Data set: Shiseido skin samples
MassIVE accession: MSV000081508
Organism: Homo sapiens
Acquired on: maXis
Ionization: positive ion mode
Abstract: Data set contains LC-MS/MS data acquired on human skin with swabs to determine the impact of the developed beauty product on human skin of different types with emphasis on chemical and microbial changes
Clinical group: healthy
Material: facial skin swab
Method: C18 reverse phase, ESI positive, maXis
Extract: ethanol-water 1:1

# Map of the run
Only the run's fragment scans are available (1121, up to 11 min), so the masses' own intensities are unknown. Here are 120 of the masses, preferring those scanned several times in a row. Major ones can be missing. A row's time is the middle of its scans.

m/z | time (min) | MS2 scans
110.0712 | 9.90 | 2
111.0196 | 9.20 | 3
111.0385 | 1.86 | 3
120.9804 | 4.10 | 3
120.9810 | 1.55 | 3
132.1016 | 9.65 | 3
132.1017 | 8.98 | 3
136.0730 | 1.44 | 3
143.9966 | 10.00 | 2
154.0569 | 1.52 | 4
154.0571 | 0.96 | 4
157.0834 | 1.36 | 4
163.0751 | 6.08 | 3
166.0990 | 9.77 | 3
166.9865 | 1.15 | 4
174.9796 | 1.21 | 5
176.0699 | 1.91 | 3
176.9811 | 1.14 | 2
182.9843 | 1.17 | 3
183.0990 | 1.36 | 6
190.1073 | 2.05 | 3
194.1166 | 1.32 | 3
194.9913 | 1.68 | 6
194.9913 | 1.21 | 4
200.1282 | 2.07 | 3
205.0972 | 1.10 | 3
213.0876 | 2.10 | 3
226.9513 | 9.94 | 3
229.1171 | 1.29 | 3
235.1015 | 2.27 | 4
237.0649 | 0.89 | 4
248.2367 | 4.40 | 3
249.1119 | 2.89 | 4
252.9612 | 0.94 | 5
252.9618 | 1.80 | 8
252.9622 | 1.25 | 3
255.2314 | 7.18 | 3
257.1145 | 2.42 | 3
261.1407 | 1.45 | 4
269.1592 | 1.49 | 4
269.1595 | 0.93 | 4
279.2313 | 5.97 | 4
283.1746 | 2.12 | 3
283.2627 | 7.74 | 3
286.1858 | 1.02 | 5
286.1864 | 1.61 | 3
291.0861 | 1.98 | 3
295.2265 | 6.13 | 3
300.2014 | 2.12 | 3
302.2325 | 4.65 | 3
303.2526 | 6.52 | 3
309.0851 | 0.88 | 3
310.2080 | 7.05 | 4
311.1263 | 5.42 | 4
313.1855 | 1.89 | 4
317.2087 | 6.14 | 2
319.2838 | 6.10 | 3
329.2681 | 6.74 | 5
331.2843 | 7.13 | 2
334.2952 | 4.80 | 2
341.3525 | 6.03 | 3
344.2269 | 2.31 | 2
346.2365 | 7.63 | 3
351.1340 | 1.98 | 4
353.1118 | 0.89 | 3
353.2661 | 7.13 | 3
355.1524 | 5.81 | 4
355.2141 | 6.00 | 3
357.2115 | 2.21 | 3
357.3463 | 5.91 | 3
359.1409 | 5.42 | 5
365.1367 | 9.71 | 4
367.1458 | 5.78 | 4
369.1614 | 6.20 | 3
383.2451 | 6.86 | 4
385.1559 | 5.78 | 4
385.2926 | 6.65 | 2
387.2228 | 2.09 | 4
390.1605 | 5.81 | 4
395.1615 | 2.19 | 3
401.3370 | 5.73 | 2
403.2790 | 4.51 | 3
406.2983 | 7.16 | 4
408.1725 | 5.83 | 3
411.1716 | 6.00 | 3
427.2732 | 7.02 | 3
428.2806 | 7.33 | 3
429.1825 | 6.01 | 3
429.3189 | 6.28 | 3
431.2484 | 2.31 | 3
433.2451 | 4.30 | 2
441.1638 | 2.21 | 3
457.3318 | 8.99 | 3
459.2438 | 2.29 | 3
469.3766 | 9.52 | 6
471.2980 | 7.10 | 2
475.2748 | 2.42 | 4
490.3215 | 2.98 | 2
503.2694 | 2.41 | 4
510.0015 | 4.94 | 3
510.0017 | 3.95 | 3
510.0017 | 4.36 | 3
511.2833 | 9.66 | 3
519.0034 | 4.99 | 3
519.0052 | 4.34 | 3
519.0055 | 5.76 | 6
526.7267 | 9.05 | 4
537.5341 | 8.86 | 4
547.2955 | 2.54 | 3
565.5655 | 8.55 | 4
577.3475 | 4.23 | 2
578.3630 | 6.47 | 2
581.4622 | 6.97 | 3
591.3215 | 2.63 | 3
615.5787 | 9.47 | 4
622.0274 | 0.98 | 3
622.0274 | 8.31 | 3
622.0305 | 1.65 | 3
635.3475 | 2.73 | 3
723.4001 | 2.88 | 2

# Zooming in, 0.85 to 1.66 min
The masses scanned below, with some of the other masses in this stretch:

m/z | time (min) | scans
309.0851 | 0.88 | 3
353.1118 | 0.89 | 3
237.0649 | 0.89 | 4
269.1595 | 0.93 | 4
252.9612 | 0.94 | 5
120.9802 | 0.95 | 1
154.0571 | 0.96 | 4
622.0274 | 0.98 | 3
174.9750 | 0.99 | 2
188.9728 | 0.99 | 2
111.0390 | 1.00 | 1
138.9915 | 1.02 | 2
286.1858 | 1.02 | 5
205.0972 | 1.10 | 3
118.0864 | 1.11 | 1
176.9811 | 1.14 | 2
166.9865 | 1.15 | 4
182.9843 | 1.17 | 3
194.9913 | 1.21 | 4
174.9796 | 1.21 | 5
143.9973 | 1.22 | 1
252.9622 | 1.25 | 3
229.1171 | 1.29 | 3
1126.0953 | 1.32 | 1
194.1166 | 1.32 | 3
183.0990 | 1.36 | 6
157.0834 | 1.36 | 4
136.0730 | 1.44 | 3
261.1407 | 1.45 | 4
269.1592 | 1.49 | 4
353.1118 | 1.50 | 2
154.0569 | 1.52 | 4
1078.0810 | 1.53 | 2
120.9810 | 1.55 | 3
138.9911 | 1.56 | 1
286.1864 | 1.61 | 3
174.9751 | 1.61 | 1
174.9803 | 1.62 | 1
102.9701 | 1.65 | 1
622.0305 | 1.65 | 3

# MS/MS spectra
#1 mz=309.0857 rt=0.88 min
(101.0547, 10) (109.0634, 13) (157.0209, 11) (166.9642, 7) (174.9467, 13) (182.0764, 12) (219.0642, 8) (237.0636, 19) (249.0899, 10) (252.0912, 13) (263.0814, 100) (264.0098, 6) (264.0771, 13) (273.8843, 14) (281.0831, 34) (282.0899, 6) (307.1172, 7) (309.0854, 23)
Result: Ion C17H13N2O4+, likely [M+H]+ of C17H12N2O4; structure open. A better scan would help confirm this. Confidence 0.75.
Peak formulas, by exact mass: 237.0636 C14H9N2O2+ loss of C3H4O2 | 263.0814 C16H11N2O2+ loss of CH2O2 | 309.0854 C17H13N2O4+ precursor
Chance of each structure for C17H12N2O4 [M+H]+: Flazin, O=C(O)c1cc2c([nH]c3ccccc32)c(-c2ccc(CO)o2)n1 (35%) | something else (65%)

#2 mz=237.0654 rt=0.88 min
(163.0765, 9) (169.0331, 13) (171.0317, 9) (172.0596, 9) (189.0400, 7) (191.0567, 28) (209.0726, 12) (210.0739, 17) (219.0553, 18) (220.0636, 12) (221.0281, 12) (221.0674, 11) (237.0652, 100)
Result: Ion formula probably C14H9N2O2+. A better scan would help confirm this.

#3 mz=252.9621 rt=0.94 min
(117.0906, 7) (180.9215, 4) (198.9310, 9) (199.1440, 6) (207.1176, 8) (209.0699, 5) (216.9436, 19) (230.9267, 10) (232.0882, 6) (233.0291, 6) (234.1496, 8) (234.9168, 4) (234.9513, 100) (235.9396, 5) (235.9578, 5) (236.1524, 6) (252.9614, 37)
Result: Likely inorganic or metal-containing ion. Confidence 0.80.

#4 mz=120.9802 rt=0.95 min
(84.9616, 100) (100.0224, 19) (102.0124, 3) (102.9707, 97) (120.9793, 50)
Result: Probably not a sample metabolite as such: calcium adduct ion, CaCH5O4+. A better scan would help confirm this. Confidence 0.80.

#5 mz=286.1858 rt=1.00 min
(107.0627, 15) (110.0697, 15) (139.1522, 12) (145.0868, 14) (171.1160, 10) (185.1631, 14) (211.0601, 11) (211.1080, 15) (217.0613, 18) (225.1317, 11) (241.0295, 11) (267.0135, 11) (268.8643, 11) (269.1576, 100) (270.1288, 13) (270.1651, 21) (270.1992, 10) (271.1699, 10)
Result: Ion formula C11H28NO7+; adduct and structure open. A better scan would help confirm this.

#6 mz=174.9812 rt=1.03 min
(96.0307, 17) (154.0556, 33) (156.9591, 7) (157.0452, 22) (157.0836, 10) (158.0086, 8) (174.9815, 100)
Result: Likely inorganic or metal-containing ion. A better scan would help confirm this. Confidence 0.66.

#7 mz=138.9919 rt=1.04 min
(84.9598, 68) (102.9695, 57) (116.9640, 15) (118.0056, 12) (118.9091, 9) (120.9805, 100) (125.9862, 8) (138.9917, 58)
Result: Probably not a sample metabolite as such: calcium adduct ion, CaCH7O5+. Confidence 0.79.

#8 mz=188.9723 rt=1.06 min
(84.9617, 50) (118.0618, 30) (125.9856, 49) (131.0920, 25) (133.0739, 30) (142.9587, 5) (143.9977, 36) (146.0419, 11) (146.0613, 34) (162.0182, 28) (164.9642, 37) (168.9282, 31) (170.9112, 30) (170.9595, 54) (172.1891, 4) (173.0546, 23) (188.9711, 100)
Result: Likely inorganic or metal-containing ion. A better scan would help confirm this. Confidence 0.73.

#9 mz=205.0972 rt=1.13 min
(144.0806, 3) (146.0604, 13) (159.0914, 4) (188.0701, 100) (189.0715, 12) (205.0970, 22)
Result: Likely Tryptophan, NC(Cc1c[nH]c2ccccc12)C(=O)O (C11H12N2O2, [M+H]+). Confidence 0.83. Class: Indoles and derivatives.
Peak formulas, by exact mass: 146.0604 C9H8NO+ loss of C2H5NO | 188.0701 C11H10NO2+ loss of NH3 | 205.0970 C11H13N2O2+ precursor
Chance of each structure for C11H12N2O2 [M+H]+: Tryptophan, NC(Cc1c[nH]c2ccccc12)C(=O)O (83%) | something else (17%)

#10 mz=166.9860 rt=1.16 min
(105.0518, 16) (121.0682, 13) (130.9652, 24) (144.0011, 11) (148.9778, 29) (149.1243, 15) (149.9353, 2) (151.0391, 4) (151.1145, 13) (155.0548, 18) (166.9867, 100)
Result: Likely inorganic or metal-containing ion. A better scan would help confirm this. Confidence 0.76.

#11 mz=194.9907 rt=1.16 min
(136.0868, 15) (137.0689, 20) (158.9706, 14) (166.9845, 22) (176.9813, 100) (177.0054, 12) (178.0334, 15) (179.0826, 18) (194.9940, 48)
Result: Ion formula C6H4NaO6+; adduct and structure open. A better scan would help confirm this. Confidence 0.97.
Chance of each structure for C6H4O6 [M+Na]+: Tetrahydroxyquinone, O=C1C(O)=C(O)C(=O)C(O)=C1O (13%) | 3,5-dihydroxy-4-oxo-4H-pyran-2-carboxylic acid, O=C(O)c1occ(O)c(=O)c1O (8%) | something else (79%)

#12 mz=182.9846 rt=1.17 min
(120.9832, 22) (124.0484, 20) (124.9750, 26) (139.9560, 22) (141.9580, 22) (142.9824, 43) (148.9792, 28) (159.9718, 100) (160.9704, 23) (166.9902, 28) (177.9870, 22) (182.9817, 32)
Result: Likely inorganic or metal-containing ion. A better scan would help confirm this. Confidence 0.77.

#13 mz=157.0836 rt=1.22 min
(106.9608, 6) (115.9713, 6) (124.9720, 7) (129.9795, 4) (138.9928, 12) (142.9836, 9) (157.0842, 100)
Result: Likely inorganic or metal-containing ion. A better scan would help confirm this. Confidence 0.73.

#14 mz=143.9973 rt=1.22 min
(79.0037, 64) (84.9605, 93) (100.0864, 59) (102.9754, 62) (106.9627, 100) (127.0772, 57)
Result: Likely inorganic or metal-containing ion. A better scan would help confirm this. Confidence 0.59.

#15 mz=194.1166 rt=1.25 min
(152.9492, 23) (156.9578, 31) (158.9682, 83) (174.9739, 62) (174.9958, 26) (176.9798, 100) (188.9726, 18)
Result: Ion formula probably C11H16NO2+. Much of the strong signal is not assigned to this ion.

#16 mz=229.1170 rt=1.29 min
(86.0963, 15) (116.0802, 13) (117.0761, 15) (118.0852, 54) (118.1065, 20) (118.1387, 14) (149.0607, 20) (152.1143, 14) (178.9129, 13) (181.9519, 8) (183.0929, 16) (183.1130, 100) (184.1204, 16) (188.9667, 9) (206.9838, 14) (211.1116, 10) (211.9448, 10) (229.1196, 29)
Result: Tentatively Pyroglutamylvaline, CC(C)C(NC(=O)C1CCC(=O)N1)C(=O)O or a related isomer (C10H16N2O4, [M+H]+). Confidence 0.54.
Peak formulas, by exact mass: 86.0963 C5H12N+ | 118.0852 C5H12NO2+ | 149.0607 C9H9O2+ | 183.1130 C9H15N2O2+ loss of CH2O2 | 229.1196 C10H17N2O4+ precursor

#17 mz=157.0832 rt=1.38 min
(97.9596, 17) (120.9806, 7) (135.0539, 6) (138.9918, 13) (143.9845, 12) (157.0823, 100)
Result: Ion formula probably C6H14NaO3+. A better scan would help confirm this.

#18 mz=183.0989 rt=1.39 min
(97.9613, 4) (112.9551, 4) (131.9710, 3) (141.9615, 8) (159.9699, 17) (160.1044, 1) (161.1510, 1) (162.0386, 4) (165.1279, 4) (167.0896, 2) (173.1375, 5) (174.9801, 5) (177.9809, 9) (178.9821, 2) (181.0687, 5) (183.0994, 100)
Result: Likely inorganic or metal-containing ion. A better scan would help confirm this. Confidence 0.78.

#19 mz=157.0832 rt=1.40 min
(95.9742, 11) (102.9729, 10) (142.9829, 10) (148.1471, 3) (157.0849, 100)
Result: Ion formula probably C6H14NaO3+. A better scan would help confirm this.

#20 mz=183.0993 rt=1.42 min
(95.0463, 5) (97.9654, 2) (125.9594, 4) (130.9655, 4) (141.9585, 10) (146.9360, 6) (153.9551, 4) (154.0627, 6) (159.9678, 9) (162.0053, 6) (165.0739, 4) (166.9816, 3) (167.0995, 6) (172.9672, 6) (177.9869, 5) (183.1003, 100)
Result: Likely inorganic or metal-containing ion. A better scan would help confirm this. Confidence 0.78.

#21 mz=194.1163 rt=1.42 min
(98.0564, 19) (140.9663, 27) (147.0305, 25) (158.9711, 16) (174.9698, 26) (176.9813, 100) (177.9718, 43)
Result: Ion formula probably C11H16NO2+. A better scan would help confirm this. Much of the strong signal is not assigned to this ion.

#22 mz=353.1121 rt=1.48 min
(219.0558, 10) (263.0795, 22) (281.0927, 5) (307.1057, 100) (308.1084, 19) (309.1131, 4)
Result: Ion formula probably C19H17N2O5+. A better scan would help confirm this. Confidence 0.72.
Peak formulas, by exact mass: 281.0927 C16H13N2O3+ loss of C3H4O2 | 307.1057 C18H15N2O3+ loss of CH2O2

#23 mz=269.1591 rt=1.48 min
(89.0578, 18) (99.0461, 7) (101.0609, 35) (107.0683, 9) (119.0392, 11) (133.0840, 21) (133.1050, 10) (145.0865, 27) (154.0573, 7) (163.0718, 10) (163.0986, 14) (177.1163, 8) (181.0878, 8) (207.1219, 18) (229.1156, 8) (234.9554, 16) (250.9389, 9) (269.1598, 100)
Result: Ion formula C11H25O7+; adduct and structure open. A better scan would help confirm this.

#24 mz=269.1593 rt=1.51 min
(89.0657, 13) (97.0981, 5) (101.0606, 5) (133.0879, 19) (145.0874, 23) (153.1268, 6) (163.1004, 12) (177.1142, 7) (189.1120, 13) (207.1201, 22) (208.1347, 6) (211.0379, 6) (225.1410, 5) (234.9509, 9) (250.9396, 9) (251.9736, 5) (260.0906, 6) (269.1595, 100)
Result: Ion formula C11H25O7+; adduct and structure open. A better scan would help confirm this.

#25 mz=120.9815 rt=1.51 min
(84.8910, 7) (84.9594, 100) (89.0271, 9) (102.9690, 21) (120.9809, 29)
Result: Likely inorganic or metal-containing ion. Confidence 0.80.

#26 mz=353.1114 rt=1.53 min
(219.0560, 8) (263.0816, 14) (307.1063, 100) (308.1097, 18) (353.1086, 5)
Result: Ion formula probably C19H17N2O5+. A better scan would help confirm this. Confidence 0.69.
Peak formulas, by exact mass: 263.0816 C16H11N2O2+ loss of C3H6O3 | 307.1063 C18H15N2O3+ loss of CH2O2

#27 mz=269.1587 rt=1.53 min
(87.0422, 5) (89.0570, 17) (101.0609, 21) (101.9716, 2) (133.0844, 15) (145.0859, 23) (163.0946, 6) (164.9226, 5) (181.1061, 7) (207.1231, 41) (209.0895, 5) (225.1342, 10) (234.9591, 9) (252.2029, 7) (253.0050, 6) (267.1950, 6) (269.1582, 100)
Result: Ion C11H25O7+, likely [M+H]+ of C11H24O7; structure open. A better scan would help confirm this. Confidence 0.84.
Peak formulas, by exact mass: 101.0609 C5H9O2+ | 133.0844 C6H13O3+ | 145.0859 C7H13O3+ | 181.1061 C7H17O5+ loss of C4H8O2 | 207.1231 C9H19O5+ loss of C2H6O2 | 225.1342 C9H21O6+ loss of C2H4O | 269.1582 C11H25O7+ precursor
Chance of each structure for C11H24O7 [M+H]+: 1,3-bis[2-(2-hydroxyethoxy)ethoxy]propan-2-ol, OCCOCCOCC(O)COCCOCCO (11%) | OCCOCCOCCOCC(O)COCCO (in silico) (6%) | something else (83%)

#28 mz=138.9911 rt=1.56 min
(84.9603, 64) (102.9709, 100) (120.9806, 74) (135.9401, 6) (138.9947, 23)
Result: Probably not a sample metabolite as such: calcium adduct ion, CaCH7O5+. Confidence 0.79.

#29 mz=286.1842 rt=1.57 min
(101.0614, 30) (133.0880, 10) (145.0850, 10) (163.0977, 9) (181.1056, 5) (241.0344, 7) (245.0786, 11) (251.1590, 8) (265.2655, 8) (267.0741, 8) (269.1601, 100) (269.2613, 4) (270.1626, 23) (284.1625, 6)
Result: Ion C11H28NO7+, likely [M+NH4]+ of C11H24O7; structure open. A better scan would help confirm this. Confidence 0.88.
Peak formulas, by exact mass: 101.0614 C5H9O2+ | 145.0850 C7H13O3+ | 181.1056 C7H17O5+ | 269.1601 C11H25O7+ loss of NH3
Chance of each structure for C11H24O7 [M+NH4]+: 2-[2-[2,3-bis(2-hydroxyethoxy)propoxy]ethoxy]ethanol, OCCOCCOCC(COCCO)OCCO (11%) | 1,3-bis[2-(2-hydroxyethoxy)ethoxy]propan-2-ol, OCCOCCOCC(O)COCCOCCO (11%) | OCCOCC(CO)(COCCO)COCCO (6%) | COCC(CO)(CO)COCC(CO)(CO)CO (5%) | something else (67%)

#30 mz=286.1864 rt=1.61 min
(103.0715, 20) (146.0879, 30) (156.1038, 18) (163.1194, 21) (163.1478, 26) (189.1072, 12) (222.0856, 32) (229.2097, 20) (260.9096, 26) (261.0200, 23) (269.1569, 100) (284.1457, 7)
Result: Ion formula C11H28NO7+; adduct and structure open. A better scan would help confirm this.

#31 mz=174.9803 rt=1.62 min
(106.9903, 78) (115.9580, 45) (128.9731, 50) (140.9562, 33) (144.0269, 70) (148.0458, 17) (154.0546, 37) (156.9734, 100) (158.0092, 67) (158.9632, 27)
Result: Likely inorganic or metal-containing ion. A better scan would help confirm this. Confidence 0.69.

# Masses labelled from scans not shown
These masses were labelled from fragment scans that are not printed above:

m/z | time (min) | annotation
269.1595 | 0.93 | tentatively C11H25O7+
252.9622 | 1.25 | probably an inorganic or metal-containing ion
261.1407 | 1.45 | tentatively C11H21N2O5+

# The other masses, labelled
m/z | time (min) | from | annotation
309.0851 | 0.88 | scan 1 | probably C17H12N2O4 [M+H]+
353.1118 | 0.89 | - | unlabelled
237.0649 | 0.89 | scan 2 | tentatively C14H9N2O2+
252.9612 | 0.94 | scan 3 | probably an inorganic or metal-containing ion
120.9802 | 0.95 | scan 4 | probably a calcium adduct ion
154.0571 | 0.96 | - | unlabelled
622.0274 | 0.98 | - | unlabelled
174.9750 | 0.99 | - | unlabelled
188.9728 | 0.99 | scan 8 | probably an inorganic or metal-containing ion
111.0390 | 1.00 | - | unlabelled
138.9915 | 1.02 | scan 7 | probably a calcium adduct ion
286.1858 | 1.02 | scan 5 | probably C11H28NO7+
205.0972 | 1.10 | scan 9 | likely Tryptophan, C11H12N2O2 [M+H]+
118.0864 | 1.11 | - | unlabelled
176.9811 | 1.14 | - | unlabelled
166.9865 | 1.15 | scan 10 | probably an inorganic or metal-containing ion
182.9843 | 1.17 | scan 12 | probably an inorganic or metal-containing ion
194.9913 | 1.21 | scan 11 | probably C6H4NaO6+
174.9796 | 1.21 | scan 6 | probably an inorganic or metal-containing ion
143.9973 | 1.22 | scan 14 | probably an inorganic or metal-containing ion
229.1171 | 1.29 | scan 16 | tentatively Pyroglutamylvaline or an isomer, C10H16N2O4 [M+H]+
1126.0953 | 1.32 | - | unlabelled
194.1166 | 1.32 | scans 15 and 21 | tentatively C11H16NO2+ (the spectrum may be mixed)
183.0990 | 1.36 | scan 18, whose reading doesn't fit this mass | unlabelled
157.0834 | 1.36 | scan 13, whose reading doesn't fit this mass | unlabelled
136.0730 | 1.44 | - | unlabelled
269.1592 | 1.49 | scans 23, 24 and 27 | probably C11H24O7 [M+H]+
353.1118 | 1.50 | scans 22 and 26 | tentatively C19H17N2O5+
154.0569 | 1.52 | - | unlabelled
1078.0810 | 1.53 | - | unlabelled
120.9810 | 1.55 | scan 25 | probably an inorganic or metal-containing ion
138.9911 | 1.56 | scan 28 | probably a calcium adduct ion
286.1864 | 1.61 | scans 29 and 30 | probably C11H24O7 [M+NH4]+
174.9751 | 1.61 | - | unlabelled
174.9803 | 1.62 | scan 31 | probably an inorganic or metal-containing ion
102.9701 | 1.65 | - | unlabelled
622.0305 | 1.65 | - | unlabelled